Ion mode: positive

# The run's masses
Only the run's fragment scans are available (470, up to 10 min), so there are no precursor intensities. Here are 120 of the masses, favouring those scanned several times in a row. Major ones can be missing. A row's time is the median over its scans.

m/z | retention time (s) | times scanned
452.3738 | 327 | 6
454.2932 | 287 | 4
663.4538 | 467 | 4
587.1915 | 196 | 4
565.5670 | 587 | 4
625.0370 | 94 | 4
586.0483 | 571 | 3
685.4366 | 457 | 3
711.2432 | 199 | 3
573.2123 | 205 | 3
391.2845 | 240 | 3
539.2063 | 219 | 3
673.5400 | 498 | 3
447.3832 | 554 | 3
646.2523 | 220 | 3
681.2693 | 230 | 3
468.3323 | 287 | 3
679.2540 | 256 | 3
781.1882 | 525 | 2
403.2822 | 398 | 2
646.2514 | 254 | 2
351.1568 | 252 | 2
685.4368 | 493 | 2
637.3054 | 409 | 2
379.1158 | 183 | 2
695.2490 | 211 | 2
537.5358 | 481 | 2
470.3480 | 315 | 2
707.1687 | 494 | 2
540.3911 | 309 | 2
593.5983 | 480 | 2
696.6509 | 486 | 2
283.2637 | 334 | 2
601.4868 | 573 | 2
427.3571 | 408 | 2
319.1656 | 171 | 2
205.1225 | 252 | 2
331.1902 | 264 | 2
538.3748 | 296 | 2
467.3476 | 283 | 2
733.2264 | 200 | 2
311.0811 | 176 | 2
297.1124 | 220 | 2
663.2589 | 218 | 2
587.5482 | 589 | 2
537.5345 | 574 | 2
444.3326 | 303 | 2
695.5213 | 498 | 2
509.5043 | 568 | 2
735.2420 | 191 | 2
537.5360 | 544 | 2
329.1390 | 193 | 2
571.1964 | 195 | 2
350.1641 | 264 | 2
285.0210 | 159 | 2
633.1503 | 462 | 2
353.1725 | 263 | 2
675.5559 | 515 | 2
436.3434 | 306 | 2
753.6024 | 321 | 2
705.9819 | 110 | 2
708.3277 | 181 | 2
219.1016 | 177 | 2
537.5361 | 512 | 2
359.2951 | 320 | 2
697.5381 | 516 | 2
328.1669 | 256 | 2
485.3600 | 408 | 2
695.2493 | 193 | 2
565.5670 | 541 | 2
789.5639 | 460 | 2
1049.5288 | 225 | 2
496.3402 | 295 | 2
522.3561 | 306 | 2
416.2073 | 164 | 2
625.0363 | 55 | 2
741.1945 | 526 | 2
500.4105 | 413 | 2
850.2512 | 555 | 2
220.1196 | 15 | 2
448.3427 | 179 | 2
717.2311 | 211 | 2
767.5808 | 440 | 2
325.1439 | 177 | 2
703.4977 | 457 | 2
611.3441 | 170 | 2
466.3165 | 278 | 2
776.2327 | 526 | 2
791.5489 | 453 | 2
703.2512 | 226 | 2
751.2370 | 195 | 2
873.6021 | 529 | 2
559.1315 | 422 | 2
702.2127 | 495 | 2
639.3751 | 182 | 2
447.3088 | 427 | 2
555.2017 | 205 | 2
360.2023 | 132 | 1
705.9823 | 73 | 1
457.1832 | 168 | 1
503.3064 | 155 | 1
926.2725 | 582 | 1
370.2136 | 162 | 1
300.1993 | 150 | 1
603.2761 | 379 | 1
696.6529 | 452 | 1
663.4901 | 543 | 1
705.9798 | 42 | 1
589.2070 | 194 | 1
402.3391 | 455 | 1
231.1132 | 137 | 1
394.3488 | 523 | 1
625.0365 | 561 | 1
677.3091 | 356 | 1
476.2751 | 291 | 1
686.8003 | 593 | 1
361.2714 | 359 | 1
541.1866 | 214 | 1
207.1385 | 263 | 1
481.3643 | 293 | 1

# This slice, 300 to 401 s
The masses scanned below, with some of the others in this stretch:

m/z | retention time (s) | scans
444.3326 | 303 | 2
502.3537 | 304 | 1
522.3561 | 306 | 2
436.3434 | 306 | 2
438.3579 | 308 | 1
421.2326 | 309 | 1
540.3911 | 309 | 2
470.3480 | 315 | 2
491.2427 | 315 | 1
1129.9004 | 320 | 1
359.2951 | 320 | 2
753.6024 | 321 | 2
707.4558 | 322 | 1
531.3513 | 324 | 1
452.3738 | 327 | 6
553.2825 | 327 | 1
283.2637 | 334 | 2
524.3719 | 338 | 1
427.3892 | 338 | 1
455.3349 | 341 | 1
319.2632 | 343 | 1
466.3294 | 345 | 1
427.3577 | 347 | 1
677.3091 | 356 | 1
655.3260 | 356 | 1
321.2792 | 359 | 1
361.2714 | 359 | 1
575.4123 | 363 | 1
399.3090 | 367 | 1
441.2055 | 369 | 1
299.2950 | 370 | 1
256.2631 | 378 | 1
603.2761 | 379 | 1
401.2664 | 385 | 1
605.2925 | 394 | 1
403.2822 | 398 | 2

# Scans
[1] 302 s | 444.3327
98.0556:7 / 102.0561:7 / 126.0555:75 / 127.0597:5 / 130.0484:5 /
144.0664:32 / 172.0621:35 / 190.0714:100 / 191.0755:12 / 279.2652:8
Low-mass fragments fit 172.0621 C8H6N5+, 126.0555 C6H8NO2+. No confident formula. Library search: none.

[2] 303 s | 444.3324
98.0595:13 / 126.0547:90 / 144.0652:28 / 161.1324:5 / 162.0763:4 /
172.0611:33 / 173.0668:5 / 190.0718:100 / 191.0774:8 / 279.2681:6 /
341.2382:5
Low-mass fragments fit 161.1324 C12H17+, 144.0652 C6H10NO3+, 126.0547 C6H8NO2+. No confident formula. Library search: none.

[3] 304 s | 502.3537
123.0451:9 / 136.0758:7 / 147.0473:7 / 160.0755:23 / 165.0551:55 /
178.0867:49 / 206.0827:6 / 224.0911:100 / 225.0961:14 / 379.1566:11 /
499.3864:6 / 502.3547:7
Low-mass fragments fit 160.0755 C10H10NO+, 136.0758 C8H10NO+. No confident formula. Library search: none.

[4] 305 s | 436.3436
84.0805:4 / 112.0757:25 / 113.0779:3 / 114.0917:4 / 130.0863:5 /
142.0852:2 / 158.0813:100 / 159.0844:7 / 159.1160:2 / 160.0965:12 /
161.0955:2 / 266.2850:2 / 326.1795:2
Best ion formula, uncertain: C26H46NO4+. Estimated probability 0.81.
Peak assignments:
- m/z 160.0965 C7H14NO3+
- m/z 158.0813 C7H12NO3+
- m/z 130.0863 C6H12NO2+
- m/z 112.0757 C6H10NO+

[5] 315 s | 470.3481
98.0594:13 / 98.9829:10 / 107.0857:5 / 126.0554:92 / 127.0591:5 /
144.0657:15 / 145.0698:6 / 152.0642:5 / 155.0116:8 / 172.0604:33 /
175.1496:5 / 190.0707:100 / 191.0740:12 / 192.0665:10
Ion formula C26H48NO6+; adduct and structure open. Estimated probability 0.98.
Peak assignments:
- m/z 192.0665 C10H10NO3+
- m/z 190.0707 C7H12NO5+
- m/z 172.0604 C7H10NO4+
- m/z 144.0657 C6H10NO3+
- m/z 126.0554 C6H8NO2+
- m/z 107.0857 C8H11+
- m/z 98.0594 C5H8NO+

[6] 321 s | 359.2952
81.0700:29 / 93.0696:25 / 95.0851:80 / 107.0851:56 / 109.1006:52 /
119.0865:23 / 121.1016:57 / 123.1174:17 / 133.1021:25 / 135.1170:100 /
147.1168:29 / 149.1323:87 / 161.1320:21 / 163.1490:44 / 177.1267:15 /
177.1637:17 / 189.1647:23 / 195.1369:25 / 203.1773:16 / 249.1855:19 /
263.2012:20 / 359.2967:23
Tentatively Lithocholic acid, CC(CCC(=O)O)C1CCC2C3CCC4CC(O)CCC4(C)C3CCC12C (C24H40O3, [M+H-H2O]+). Estimated probability 0.59. Class: Steroids and steroid derivatives.
Ranked candidates for C24H40O3 [M+H-H2O]+:
- Lithocholic acid, CC(CCC(=O)O)C1CCC2C3CCC4CC(O)CCC4(C)C3CCC12C (0.59)
- CC(CCC(=O)O)C1CCC2C3CCC4CCCC(O)C4(C)C3CCC12C (0.04)
- 7alpha-Hydroxy-5beta-cholan-24-oic Acid, CC(CCC(=O)O)C1CCC2C3C(O)CC4CCCCC4(C)C3CCC12C (0.03)
- none of these (0.34)
Peak assignments:
- m/z 359.2967 precursor
- m/z 263.2012 C17H27O2+ loss of C7H12
- m/z 249.1855 C16H25O2+
- m/z 189.1647 C14H21+
- m/z 177.1637 C13H21+
- m/z 177.1267 C12H17O+
- m/z 163.1490 C12H19+
- m/z 161.1320 C12H17+
- m/z 149.1323 C11H17+
- m/z 147.1168 C11H15+
- m/z 135.1170 C10H15+
- m/z 133.1021 C10H13+
- m/z 123.1174 C9H15+
- m/z 121.1016 C9H13+
- m/z 119.0865 C9H11+
- m/z 109.1006 C8H13+
- m/z 107.0851 C8H11+
- m/z 95.0851 C7H11+
- m/z 93.0696 C7H9+
- m/z 81.0700 C6H9+

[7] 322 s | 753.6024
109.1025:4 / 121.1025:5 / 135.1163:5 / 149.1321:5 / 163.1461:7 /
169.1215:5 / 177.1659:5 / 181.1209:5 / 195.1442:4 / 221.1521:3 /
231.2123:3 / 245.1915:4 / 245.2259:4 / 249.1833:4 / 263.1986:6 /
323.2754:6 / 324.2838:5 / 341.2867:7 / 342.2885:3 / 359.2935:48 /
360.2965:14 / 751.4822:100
Comes out with scan 6, and the two masses fit one molecule, C24H40O3, as [M+H-H2O]+ there and [2M+H]+ here. The ion is then C48H81O6+.

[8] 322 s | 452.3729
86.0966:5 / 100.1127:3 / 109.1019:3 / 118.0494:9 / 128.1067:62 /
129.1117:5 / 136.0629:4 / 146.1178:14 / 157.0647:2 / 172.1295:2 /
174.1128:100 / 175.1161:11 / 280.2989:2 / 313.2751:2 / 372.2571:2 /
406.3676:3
Candidate ion formulas, none certain: C27H50NO4+ 0.82. If right, neutral C27H49NO4, [M+H]+. Under C27H50NO4+: assigned product ions: 174.1128 C8H16NO3+, 146.1178 C7H16NO2+, 128.1067 C7H14NO+, 118.0494 C4H8NO3+, 86.0966 C5H12N+. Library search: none.

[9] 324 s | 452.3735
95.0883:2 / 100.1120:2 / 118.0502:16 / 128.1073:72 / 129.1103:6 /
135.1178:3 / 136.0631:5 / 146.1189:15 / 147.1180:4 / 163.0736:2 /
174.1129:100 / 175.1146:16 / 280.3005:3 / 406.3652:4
Candidate ion formulas, none certain: C27H50NO4+ 0.95. If right, neutral C27H49NO4, [M+H]+. Under C27H50NO4+: fragment formulas: 174.1129 C8H16NO3+, 128.1073 C7H14NO+, 118.0502 C4H8NO3+. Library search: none.

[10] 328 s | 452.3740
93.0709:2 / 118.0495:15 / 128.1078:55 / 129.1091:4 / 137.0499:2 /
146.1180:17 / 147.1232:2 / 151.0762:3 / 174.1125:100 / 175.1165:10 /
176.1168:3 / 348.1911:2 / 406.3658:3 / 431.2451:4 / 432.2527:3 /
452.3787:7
Low-mass fragments fit 174.1125 C8H16NO3+, 146.1180 C7H16NO2+, 118.0495 C4H8NO3+. No confident formula. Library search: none.

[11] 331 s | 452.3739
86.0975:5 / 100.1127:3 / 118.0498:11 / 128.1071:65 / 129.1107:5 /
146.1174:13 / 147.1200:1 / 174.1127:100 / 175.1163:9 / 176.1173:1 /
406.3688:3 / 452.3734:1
Formula only (level 4): ion C27H50NO4+; adduct uncertain.
Peak assignments:
- m/z 452.3734 precursor
- m/z 174.1127 C8H16NO3+
- m/z 146.1174 C7H16NO2+
- m/z 128.1071 C7H14NO+
- m/z 118.0498 C4H8NO3+

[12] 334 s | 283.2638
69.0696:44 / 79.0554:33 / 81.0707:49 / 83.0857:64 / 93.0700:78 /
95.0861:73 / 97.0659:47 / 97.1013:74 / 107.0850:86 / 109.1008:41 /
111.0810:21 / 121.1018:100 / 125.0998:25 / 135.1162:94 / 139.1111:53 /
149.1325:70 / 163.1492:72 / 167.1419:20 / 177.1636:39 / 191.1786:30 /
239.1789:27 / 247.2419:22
Likely formula C18H34O2 ([M+H]+, ion C18H35O2+). Estimated probability 0.85.
Peak assignments:
- m/z 247.2419 C18H31+ loss of 2 H2O
- m/z 149.1325 C11H17+
- m/z 139.1111 C9H15O+
- m/z 135.1162 C10H15+
- m/z 121.1018 C9H13+
- m/z 111.0810 C7H11O+
- m/z 109.1008 C8H13+
- m/z 107.0850 C8H11+
- m/z 97.1013 C7H13+
- m/z 97.0659 C6H9O+
- m/z 95.0861 C7H11+
- m/z 93.0700 C7H9+
- m/z 83.0857 C6H11+
- m/z 81.0707 C6H9+
- m/z 69.0696 C5H9+

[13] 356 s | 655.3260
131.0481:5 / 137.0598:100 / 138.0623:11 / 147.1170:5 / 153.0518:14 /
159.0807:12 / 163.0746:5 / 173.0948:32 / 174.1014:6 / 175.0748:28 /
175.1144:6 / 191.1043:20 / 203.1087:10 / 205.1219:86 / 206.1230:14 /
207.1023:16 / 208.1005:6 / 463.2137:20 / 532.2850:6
Best ion formula, uncertain: C40H47O8+. Estimated probability 0.58.
Ranked candidates for C40H46O8 [M+H]+:
- CCCc1cc(OC)c2c(c1)C(C)C(c1cc(OC)c(O)c(-c3cc(C4Oc5c(OC)cc(CCC)cc5C4C)cc(OC)c3O)c1)O2 (0.18)
- Argenteane, COc1cc(CC(C)C(C)Cc2ccc3c(c2)OCO3)cc(-c2cc(CC(C)C(C)Cc3ccc4c(c3)OCO4)cc(OC)c2O)c1O (0.06)
- none of these (0.76)
Peak assignments:
- m/z 207.1023 C12H15O3+
- m/z 205.1219 C13H17O2+
- m/z 175.0748 C11H11O2+
- m/z 163.0746 C10H11O2+
- m/z 159.0807 C11H11O+
- m/z 147.1170 C11H15+
- m/z 137.0598 C8H9O2+

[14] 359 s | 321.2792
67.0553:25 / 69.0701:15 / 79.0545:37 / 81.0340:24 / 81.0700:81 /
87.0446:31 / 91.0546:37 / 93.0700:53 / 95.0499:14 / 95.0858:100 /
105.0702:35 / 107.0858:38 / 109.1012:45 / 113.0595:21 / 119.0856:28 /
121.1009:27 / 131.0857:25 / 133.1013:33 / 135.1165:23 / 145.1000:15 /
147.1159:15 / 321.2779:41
Ion formula C21H37O2+; adduct and structure open. Estimated probability 1.00.
Ranked candidates for C21H38O3 [M+H-H2O]+:
- 1,2-dihydroxyhenicosa-12,15-dien-4-one, CCCCCC=CCC=CCCCCCCCC(=O)CC(O)CO (0.10)
- none of these (0.90)
Peak assignments:
- m/z 321.2779 precursor
- m/z 135.1165 C10H15+
- m/z 133.1013 C10H13+
- m/z 131.0857 C10H11+
- m/z 121.1009 C9H13+
- m/z 119.0856 C9H11+
- m/z 113.0595 C6H9O2+
- m/z 109.1012 C8H13+
- m/z 107.0858 C8H11+
- m/z 105.0702 C8H9+
- m/z 95.0858 C7H11+
- m/z 95.0499 C6H7O+
- m/z 93.0700 C7H9+
- m/z 91.0546 C7H7+
- m/z 87.0446 C4H7O2+
- m/z 81.0700 C6H9+
- m/z 81.0340 C5H5O+
- m/z 79.0545 C6H7+
- m/z 69.0701 C5H9+
- m/z 67.0553 C5H7+

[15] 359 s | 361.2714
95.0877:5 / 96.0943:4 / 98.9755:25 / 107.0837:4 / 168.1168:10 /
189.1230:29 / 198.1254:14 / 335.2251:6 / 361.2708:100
Best ion formula, uncertain: C21H38NaO3+. Another ion of the same compound would help confirm this.

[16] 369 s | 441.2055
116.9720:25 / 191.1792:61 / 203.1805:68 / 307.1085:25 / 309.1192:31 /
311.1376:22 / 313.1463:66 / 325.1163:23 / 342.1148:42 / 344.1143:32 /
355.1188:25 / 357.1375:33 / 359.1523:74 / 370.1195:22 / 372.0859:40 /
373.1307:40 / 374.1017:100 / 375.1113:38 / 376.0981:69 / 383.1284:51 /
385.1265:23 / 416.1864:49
No confident formula. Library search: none.

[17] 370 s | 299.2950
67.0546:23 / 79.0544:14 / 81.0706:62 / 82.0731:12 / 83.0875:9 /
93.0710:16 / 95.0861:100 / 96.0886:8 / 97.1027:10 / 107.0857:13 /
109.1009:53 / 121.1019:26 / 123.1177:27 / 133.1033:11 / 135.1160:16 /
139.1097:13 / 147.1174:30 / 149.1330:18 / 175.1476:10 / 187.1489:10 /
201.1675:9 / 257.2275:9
Likely formula C19H38O2 ([M+H]+, ion C19H39O2+). Estimated probability 0.88.
Ranked candidates for C19H38O2 [M+H]+:
- 10-hydroxynonadecan-2-one, CCCCCCCCCC(O)CCCCCCCC(C)=O (0.10)
- 11-hydroxynonadecan-2-one, CCCCCCCCC(O)CCCCCCCCC(C)=O (0.03)
- none of these (0.87)
Peak assignments:
- m/z 149.1330 C11H17+
- m/z 135.1160 C10H15+
- m/z 123.1177 C9H15+
- m/z 121.1019 C9H13+
- m/z 109.1009 C8H13+
- m/z 107.0857 C8H11+
- m/z 95.0861 C7H11+
- m/z 81.0706 C6H9+
- m/z 79.0544 C6H7+
- m/z 67.0546 C5H7+

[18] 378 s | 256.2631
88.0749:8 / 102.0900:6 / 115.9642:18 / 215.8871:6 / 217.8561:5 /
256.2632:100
Ion formula C16H34NO+; adduct and structure open. A better scan would help confirm this.

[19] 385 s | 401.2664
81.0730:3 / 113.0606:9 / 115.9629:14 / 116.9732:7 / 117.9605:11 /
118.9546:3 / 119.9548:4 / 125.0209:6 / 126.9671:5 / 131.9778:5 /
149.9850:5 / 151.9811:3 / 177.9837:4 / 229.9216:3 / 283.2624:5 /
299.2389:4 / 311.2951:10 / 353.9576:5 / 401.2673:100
Best ion formula, uncertain: C23H38NaO4+. A better scan would help confirm this.

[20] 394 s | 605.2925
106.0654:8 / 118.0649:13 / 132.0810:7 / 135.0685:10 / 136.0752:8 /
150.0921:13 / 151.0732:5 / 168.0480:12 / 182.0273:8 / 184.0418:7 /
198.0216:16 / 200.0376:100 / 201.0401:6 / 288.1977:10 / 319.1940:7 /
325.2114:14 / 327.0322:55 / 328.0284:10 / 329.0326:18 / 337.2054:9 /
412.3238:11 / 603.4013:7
Low-mass fragments fit 150.0921 C9H12NO+, 132.0810 C9H10N+, 118.0649 C8H8N+, 106.0654 C7H8N+. No confident formula. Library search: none.

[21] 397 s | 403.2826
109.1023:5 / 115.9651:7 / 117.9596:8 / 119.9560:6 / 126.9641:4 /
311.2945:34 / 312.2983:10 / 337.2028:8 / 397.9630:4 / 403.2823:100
Ion formula C23H40NaO4+; adduct and structure open. A better scan would help confirm this.

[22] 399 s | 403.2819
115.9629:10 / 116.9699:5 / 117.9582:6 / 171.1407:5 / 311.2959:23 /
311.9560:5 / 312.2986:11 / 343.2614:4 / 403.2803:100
Ion formula C23H40NaO4+; adduct and structure open. A better scan would help confirm this.

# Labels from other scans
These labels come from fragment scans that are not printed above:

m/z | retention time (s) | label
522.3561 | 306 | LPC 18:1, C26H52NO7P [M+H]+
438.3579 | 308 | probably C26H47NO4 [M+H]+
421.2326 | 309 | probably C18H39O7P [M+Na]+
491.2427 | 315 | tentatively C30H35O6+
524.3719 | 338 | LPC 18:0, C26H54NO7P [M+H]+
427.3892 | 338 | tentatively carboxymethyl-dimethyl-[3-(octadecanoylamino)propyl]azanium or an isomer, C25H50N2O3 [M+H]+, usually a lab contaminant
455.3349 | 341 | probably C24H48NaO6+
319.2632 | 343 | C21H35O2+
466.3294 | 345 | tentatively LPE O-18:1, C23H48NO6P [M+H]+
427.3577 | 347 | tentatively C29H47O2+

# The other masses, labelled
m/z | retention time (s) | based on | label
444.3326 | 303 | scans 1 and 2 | unassigned
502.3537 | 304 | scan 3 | unassigned
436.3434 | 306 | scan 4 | tentatively C26H46NO4+
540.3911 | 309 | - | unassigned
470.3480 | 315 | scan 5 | C26H48NO6+
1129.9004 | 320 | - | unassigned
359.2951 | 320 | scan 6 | tentatively Lithocholic acid, C24H40O3 [M+H-H2O]+
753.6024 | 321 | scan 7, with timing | probably [2M+H]+ of the molecule that gives 359.2951 (tentatively Lithocholic acid)
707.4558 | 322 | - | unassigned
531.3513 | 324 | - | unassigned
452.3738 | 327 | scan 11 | C27H50NO4+
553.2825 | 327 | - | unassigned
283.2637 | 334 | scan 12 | probably C18H34O2 [M+H]+
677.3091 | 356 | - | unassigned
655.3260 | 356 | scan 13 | tentatively C40H47O8+
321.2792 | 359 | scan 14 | C21H37O2+
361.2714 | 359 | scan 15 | tentatively C21H38NaO3+
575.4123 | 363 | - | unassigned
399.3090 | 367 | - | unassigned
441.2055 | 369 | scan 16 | unassigned
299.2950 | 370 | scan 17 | probably C19H38O2 [M+H]+
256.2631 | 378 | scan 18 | probably C16H34NO+
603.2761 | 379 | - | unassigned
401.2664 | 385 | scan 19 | tentatively C23H38NaO4+
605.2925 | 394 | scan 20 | unassigned
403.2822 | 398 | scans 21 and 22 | probably C23H40NaO4+

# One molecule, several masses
- At 320 s, 2 masses probably come from one molecule, tentatively Lithocholic acid (C24H40O3): 359.2951 [M+H-H2O]+ and 753.6024 [2M+H]+.